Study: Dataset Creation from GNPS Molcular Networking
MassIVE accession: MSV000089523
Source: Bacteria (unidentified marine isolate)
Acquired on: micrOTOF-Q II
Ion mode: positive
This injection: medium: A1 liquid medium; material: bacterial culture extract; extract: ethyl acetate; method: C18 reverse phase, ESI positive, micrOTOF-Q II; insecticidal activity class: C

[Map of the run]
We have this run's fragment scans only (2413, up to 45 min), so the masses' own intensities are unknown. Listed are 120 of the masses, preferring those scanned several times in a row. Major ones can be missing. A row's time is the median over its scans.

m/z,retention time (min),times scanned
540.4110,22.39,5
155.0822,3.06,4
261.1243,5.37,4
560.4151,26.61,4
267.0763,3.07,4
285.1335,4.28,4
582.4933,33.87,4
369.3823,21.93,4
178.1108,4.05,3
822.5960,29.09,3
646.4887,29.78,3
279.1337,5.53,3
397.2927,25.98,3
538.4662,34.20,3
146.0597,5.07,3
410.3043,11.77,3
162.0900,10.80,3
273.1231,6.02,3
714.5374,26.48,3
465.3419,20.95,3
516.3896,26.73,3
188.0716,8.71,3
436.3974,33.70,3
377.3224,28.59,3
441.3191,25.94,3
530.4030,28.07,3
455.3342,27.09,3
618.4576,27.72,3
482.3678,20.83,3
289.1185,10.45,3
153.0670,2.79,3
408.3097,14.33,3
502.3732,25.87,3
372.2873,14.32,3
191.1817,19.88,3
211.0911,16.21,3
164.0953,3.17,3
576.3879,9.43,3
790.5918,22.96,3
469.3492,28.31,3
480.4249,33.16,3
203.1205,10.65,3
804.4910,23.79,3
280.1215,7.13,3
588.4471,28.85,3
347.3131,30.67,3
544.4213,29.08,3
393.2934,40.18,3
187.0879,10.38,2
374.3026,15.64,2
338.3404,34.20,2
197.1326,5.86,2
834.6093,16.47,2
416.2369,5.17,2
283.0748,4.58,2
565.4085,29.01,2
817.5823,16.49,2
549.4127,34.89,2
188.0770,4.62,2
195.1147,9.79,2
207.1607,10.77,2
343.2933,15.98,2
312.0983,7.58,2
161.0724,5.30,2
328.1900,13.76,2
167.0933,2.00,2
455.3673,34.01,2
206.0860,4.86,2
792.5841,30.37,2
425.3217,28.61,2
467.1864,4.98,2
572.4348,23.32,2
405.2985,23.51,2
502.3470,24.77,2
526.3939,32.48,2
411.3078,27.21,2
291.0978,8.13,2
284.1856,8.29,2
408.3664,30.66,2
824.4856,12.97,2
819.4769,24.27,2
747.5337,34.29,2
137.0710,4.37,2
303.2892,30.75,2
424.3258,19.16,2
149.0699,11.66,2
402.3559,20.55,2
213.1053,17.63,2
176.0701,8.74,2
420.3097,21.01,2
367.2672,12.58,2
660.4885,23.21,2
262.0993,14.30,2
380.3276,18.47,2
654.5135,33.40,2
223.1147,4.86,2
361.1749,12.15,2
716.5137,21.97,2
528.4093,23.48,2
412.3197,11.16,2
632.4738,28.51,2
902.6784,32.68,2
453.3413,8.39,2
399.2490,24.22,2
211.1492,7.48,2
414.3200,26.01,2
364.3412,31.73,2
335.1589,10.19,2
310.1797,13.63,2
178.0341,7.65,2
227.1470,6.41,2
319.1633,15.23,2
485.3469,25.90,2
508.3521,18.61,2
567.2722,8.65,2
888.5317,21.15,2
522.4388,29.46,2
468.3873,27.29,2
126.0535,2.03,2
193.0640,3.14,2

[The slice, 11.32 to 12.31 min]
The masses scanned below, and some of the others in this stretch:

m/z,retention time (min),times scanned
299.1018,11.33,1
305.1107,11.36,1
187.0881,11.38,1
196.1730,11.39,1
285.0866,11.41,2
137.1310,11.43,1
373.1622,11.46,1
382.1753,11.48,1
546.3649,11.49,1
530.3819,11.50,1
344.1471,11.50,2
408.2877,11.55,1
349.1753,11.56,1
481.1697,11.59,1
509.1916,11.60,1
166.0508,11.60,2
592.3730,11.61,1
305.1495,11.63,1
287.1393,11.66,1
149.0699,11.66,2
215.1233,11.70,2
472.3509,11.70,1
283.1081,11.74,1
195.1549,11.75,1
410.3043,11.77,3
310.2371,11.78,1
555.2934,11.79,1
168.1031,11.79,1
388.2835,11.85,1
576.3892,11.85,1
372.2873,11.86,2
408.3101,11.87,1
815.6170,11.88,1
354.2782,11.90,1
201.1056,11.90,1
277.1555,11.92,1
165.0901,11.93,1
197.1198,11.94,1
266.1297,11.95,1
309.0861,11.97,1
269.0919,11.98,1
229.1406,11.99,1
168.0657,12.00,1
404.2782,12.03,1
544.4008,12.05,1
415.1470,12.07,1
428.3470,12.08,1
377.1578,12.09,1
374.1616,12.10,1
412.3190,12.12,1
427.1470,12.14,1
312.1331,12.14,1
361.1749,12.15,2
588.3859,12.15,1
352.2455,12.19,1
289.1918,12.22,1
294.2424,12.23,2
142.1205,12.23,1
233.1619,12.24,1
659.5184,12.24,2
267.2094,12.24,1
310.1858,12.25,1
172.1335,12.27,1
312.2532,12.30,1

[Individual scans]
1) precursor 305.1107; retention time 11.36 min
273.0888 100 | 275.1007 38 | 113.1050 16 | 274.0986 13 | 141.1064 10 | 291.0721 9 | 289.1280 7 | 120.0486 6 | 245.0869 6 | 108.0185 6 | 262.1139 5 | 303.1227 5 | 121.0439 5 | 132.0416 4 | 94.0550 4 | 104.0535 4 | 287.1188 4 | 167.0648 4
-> Mass differences fit CH2O to 275.1007. Small ions: 113.1050 C6H13N2+. No formula scored well. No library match.

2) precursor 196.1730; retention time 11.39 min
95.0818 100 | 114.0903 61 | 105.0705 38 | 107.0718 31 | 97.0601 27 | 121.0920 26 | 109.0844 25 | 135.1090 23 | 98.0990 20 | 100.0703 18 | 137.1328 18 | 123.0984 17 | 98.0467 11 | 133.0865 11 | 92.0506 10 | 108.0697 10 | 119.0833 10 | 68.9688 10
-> No formula scored well. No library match.

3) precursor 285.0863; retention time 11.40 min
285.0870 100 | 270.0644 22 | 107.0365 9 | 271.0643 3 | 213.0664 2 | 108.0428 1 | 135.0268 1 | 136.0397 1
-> Formula candidates: C15H13N2O4+, score 0.42. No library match.

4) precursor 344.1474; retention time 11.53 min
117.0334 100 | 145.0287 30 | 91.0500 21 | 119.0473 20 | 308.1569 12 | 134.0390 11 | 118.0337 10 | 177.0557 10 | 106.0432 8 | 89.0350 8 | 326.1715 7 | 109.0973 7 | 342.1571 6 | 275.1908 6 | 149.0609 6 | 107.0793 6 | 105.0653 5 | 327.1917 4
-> Likely formula C19H21NO5 ([M+H]+, ion C19H22NO5+). Confidence 0.70.
Annotated peaks: 117.0334 C8H5O+; 119.0473 C8H7O+; 145.0287 C9H5O2+ loss of C10H17NO3

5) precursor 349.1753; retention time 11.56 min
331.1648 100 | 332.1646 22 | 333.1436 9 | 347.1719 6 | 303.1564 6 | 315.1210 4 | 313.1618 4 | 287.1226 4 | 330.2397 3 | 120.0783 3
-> Mass differences fit H2O to 331.1648. Formula candidates: C18H25N2O5+, score 0.66. The first would be C18H24N2O5 as [M+H]+. Under C18H25N2O5+: assigned ions: 333.1436 C17H21N2O5+, 331.1648 C18H23N2O4+. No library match.

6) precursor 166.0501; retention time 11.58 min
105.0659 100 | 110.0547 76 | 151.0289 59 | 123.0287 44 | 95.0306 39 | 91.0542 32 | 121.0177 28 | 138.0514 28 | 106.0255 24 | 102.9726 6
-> Best ion formula, uncertain: C8H8NO3+. Much of the strong signal is not assigned to this ion.

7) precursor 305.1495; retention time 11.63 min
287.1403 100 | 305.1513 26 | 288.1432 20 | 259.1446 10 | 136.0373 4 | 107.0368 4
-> Best ion formula, uncertain: C16H21N2O4+. Confidence 0.73.
Annotated peaks: 136.0373 C7H6NO2+ loss of C9H15NO2; 259.1446 C15H19N2O2+ loss of CH2O2; 287.1403 C16H19N2O3+ loss of H2O; 305.1513 C16H21N2O4+ precursor

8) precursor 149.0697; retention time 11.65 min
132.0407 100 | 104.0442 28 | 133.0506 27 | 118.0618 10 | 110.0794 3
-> The ion is C8H9N2O+. A better scan would help confirm this.

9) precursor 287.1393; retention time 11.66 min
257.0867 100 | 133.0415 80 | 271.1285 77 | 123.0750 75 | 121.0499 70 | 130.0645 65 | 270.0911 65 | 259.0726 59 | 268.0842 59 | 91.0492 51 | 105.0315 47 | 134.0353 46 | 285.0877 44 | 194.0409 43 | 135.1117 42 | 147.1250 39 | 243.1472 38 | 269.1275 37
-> Mass differences fit H2O to 269.1275, CO2 to 243.1472. Small ions: 147.1250 C5H15N4O+. No formula scored well. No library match.

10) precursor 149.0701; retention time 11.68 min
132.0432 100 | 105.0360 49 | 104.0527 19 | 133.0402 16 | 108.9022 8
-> Likely formula C8H8N2O ([M+H]+, ion C8H9N2O+). Confidence 0.91.
Annotated peaks: 132.0432 C8H6NO+ loss of NH3; 133.0402 C7H5N2O+ loss of CH4

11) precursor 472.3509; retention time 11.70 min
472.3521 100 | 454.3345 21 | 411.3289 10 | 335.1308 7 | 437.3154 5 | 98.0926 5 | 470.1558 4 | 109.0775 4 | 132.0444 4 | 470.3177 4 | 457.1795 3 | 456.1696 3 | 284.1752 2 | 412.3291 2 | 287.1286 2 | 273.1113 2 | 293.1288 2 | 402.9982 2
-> Mass differences fit H2O to 454.3345, C2H4O2 to 412.3291. No formula scored well. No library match.

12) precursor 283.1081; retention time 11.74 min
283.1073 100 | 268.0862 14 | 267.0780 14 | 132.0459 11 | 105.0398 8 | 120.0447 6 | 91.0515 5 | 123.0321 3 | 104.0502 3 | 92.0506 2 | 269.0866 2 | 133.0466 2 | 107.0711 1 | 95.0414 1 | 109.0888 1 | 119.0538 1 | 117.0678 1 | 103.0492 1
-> Best ion formula, uncertain: C16H15N2O3+. Confidence 0.58.
Annotated peaks: 91.0515 C2H7N2O2+ loss of C14H8O; 92.0506 C6H6N+ loss of C10H9NO3; 103.0492 C3H7N2O2+ loss of C13H8O; 104.0502 C7H6N+ loss of C9H9NO3; 117.0678 C9H9+ loss of C7H6N2O3; 120.0447 C7H6NO+ loss of C9H9NO2; 267.0780 C15H11N2O3+ loss of CH4; 283.1073 C16H15N2O3+ precursor

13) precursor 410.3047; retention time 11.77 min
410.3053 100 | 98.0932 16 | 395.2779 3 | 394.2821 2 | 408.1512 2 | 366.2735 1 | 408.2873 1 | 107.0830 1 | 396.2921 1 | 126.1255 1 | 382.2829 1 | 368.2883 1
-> Likely formula C27H39NO2 ([M+H]+, ion C27H40NO2+).

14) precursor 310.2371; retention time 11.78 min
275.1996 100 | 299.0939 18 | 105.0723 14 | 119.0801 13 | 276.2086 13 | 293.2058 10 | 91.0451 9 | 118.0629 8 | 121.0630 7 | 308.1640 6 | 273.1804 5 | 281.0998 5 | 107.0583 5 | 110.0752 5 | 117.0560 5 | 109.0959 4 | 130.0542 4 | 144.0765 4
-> The ion is C18H32NO3+. Confidence 0.93.
Annotated peaks: 121.0630 C8H9O+ loss of C10H23NO2; 275.1996 C18H27O2+ loss of H2O + NH3
Candidates for C18H28O3 [M+NH4]+, with the chance of each: 17beta-Hydroxy-2-oxa-5alpha-androstan-3-one, CC12CCC3C(CCC4CC(=O)OCC43C)C1CCC2O: 0.32; not listed: 0.68

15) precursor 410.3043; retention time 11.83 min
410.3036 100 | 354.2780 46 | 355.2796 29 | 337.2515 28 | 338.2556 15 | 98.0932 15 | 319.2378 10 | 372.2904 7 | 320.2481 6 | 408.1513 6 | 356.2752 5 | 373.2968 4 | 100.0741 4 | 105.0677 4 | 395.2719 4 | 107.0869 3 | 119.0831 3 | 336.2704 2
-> Likely formula C27H39NO2 ([M+H]+, ion C27H40NO2+). A better scan would help confirm this. Confidence 0.88.
Annotated peaks: 100.0741 C5H10NO+; 105.0677 C8H9+; 107.0869 C8H11+; 119.0831 C9H11+; 319.2378 C24H31+ loss of C3H9NO2; 336.2704 C24H34N+ loss of C3H6O2; 337.2515 C24H33O+ loss of C3H7NO; 354.2780 C24H36NO+ loss of C3H4O; 372.2904 C24H38NO2+ loss of C3H2; 410.3036 C27H40NO2+ precursor
Candidates for C27H39NO2 [M+H]+, with the chance of each: CC1CCC2C(C)c3ccc4c(c3CN2C1)CC1C4CC(O)C2CC(O)CCC21C: 0.21; not listed: 0.79

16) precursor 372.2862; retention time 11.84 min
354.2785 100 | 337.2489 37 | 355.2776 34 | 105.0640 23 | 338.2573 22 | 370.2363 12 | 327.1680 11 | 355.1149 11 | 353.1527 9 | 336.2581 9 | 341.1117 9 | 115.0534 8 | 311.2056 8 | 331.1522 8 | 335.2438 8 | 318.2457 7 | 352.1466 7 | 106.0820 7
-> Best ion formula, uncertain: C24H38NO2+. A better scan would help confirm this. Confidence 0.77.
Annotated peaks: 115.0534 C9H7+; 337.2489 C24H33O+ loss of H2O + NH3; 354.2785 C24H36NO+ loss of H2O

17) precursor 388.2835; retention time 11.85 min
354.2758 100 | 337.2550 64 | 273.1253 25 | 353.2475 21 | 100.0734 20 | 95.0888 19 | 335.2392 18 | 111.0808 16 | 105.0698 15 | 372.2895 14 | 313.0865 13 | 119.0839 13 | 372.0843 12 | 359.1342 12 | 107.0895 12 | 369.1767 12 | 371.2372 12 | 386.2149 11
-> Best ion formula, uncertain: C24H38NO3+.

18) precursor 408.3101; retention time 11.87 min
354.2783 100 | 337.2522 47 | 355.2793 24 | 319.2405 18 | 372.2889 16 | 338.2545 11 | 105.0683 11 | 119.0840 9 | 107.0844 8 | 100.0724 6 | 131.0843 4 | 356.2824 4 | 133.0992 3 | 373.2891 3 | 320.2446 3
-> The ion is C24H42NO4+. Confidence 1.00.
Annotated peaks: 105.0683 C8H9+; 107.0844 C8H11+; 119.0840 C9H11+; 131.0843 C10H11+; 319.2405 C24H31+; 337.2522 C24H33O+; 354.2783 C24H36NO+ loss of 3 H2O; 372.2889 C24H38NO2+ loss of 2 H2O

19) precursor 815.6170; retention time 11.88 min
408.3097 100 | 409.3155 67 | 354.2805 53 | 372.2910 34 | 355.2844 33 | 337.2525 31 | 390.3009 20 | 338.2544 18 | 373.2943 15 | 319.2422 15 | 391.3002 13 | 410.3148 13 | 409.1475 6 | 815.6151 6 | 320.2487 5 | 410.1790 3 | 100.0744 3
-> The ion is C48H83N2O8+. Confidence 0.92.
Annotated peaks: 319.2422 C24H31+; 337.2525 C24H33O+; 338.2544 C16H36NO6+; 354.2805 C24H36NO+; 355.2844 C21H39O4+; 372.2910 C24H38NO2+; 390.3009 C24H40NO3+; 408.3097 C24H42NO4+; 815.6151 C48H83N2O8+ precursor

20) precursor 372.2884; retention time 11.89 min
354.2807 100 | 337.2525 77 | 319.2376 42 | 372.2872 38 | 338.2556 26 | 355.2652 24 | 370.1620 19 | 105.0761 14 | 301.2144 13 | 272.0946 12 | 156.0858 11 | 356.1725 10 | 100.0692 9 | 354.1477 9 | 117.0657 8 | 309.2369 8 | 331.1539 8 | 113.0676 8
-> Best ion formula, uncertain: C24H38NO2+. Confidence 0.82.
Annotated peaks: 301.2144 C20H29O2+ loss of C4H9N; 319.2376 C24H31+ loss of 2 H2O + NH3; 337.2525 C24H33O+ loss of H2O + NH3; 354.2807 C24H36NO+ loss of H2O; 355.2652 C24H35O2+ loss of NH3; 372.2872 C24H38NO2+ precursor

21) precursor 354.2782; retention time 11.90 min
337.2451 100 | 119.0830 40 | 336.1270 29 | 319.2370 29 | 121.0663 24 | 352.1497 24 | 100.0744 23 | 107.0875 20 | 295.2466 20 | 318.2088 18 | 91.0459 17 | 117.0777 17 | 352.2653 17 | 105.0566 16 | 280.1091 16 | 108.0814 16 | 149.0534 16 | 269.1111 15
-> Best ion formula, uncertain: C24H36NO+. This ion alone may not settle the call. Much of the strong signal is not assigned to this ion.

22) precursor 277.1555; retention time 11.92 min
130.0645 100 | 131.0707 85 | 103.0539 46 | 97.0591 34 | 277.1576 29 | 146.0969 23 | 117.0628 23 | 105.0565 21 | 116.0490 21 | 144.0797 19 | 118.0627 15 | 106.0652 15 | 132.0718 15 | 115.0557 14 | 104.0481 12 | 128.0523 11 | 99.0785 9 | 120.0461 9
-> Best ion formula, uncertain: C15H21N2O3+. Confidence 0.63.
Annotated peaks: 99.0785 C6H11O+ loss of C9H10N2O2; 103.0539 C8H7+ loss of C7H14N2O3; 104.0481 C7H6N+ loss of C8H15NO3; 106.0652 C7H8N+ loss of C8H13NO3; 116.0490 C8H6N+ loss of C7H15NO3; 130.0645 C9H8N+ loss of C6H13NO3; 131.0707 C6H11O3+ loss of C9H10N2; 144.0797 C10H10N+ loss of C5H11NO3; 146.0969 C10H12N+ loss of C5H9NO3

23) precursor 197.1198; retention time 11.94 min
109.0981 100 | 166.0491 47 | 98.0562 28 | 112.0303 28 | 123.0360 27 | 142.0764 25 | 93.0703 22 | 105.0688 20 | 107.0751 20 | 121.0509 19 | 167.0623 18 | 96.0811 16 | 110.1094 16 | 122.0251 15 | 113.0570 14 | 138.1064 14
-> Small ions: 93.0703 C7H9+. No formula scored well. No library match.

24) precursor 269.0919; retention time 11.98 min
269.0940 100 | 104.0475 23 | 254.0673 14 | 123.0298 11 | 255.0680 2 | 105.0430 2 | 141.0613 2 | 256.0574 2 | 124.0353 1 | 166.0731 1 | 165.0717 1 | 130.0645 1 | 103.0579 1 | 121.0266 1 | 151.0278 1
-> Likely formula C15H12N2O3 ([M+H]+, ion C15H13N2O3+). Confidence 0.91.
Annotated peaks: 104.0475 C7H6N+ loss of C8H7NO3; 105.0430 C6H5N2+ loss of C9H8O3; 121.0266 C7H5O2+ loss of C8H8N2O; 130.0645 C9H8N+ loss of C6H5NO3; 269.0940 C15H13N2O3+ precursor
Candidates for C15H12N2O3 [M+H]+, with the chance of each: 5-(4-Hydroxyphenyl)-5-phenylhydantoin, O=C1NC(=O)C(c2ccccc2)(c2ccc(O)cc2)N1: 0.43; not listed: 0.57

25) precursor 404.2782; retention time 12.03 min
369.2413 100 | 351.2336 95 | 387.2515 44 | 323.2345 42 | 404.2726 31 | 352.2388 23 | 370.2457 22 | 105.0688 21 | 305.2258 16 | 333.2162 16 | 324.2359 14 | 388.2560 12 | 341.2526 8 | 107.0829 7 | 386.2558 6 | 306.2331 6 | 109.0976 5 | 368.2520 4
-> Likely formula C24H34O4 ([M+NH4]+, ion C24H38NO4+). Confidence 0.92.
Annotated peaks: 105.0688 C8H9+; 305.2258 C23H29+; 323.2345 C23H31O+; 333.2162 C24H29O+; 351.2336 C24H31O2+ loss of 2 H2O + NH3; 369.2413 C24H33O3+ loss of H2O + NH3; 387.2515 C24H35O4+ loss of NH3
Candidates for C24H34O4 [M+NH4]+, with the chance of each: 3,12-Dioxo-5beta-chol-14-en-24-oic Acid, CC(CCC(=O)O)C1CC=C2C3CCC4CC(=O)CCC4(C)C3CC(=O)C21C: 0.18; not listed: 0.82

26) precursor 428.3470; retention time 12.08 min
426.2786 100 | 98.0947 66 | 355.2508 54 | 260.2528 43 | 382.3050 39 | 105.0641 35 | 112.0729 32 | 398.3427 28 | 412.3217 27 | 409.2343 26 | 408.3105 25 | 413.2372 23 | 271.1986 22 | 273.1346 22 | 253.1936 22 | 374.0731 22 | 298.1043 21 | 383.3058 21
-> Mass differences fit C2H6O to 382.3050. Small ions: 98.0947 C6H12N+. No formula scored well. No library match.

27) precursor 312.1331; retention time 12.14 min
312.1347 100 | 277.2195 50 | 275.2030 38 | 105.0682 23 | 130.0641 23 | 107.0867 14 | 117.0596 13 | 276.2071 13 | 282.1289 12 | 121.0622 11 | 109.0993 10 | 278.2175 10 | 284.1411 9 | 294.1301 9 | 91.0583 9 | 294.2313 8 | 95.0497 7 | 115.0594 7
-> Small ions: 107.0867 C8H11+. No formula scored well. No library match.

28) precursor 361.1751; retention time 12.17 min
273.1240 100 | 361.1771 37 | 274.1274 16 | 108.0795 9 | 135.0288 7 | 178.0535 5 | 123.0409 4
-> Formula candidates: C19H25N2O5+, score 0.71. The first would be C19H24N2O5 as [M+H]+. Under C19H25N2O5+: assigned product ions: 273.1240 C15H17N2O3+, 135.0288 C4H7O5+, 108.0795 C7H10N+. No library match.

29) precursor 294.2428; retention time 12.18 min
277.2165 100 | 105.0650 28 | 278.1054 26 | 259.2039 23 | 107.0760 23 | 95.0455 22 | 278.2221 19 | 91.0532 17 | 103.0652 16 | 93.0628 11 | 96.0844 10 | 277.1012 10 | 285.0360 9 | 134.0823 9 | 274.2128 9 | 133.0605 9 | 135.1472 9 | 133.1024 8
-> The ion is C18H32NO2+.

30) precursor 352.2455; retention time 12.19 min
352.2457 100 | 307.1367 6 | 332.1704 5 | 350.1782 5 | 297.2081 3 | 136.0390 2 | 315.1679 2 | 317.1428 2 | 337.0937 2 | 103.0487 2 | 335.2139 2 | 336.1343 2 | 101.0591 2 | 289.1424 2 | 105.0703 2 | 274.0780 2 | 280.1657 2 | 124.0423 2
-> No formula scored well. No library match.

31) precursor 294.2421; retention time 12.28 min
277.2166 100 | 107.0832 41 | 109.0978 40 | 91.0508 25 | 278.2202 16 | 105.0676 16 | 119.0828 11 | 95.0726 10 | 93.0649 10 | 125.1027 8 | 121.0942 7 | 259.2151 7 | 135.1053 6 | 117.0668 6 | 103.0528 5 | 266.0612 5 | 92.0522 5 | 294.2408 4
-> Likely formula C18H31NO2 ([M+H]+, ion C18H32NO2+). Confidence 0.80.
Annotated peaks: 103.0528 C8H7+; 105.0676 C8H9+ loss of C10H23NO2; 107.0832 C8H11+ loss of C10H21NO2; 277.2166 C18H29O2+ loss of NH3; 294.2408 C18H32NO2+ precursor

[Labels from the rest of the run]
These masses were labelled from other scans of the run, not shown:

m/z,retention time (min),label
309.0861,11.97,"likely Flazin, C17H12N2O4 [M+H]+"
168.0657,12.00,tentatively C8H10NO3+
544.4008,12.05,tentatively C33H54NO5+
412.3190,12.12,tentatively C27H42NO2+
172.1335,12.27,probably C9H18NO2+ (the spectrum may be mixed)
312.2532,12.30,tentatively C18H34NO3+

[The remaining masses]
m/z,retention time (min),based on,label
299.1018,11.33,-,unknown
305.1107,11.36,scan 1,unknown
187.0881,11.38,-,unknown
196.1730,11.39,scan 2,unknown
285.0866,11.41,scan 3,unknown
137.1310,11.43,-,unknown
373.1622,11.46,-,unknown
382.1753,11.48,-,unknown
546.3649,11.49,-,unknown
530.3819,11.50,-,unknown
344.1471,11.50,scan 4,probably C19H21NO5 [M+H]+
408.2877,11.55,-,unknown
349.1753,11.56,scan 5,unknown
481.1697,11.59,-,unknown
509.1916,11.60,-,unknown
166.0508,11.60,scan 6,tentatively C8H8NO3+ (the spectrum may be mixed)
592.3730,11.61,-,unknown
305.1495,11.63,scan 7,tentatively C16H21N2O4+
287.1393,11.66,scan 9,unknown
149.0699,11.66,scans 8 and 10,probably C8H8N2O [M+H]+
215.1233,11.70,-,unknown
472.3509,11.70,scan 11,unknown
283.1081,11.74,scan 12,tentatively C16H15N2O3+
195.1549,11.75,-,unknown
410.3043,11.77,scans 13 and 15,probably C27H39NO2 [M+H]+
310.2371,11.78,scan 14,C18H32NO3+
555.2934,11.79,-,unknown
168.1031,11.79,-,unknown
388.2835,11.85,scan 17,tentatively C24H38NO3+
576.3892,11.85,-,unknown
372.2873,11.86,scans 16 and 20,tentatively C24H38NO2+
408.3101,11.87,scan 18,C24H42NO4+
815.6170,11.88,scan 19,C48H83N2O8+
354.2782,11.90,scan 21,tentatively C24H36NO+ (the spectrum may be mixed)
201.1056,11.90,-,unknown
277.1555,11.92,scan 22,tentatively C15H21N2O3+
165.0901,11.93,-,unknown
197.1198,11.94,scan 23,unknown
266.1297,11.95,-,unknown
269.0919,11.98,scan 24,probably C15H12N2O3 [M+H]+
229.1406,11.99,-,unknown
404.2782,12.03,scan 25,probably C24H34O4 [M+NH4]+
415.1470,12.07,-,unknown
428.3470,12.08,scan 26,unknown
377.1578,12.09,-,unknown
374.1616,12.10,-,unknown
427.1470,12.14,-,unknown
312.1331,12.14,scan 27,unknown
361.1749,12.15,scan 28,unknown
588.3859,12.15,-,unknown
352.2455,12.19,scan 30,unknown
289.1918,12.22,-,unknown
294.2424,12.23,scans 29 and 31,probably C18H31NO2 [M+H]+
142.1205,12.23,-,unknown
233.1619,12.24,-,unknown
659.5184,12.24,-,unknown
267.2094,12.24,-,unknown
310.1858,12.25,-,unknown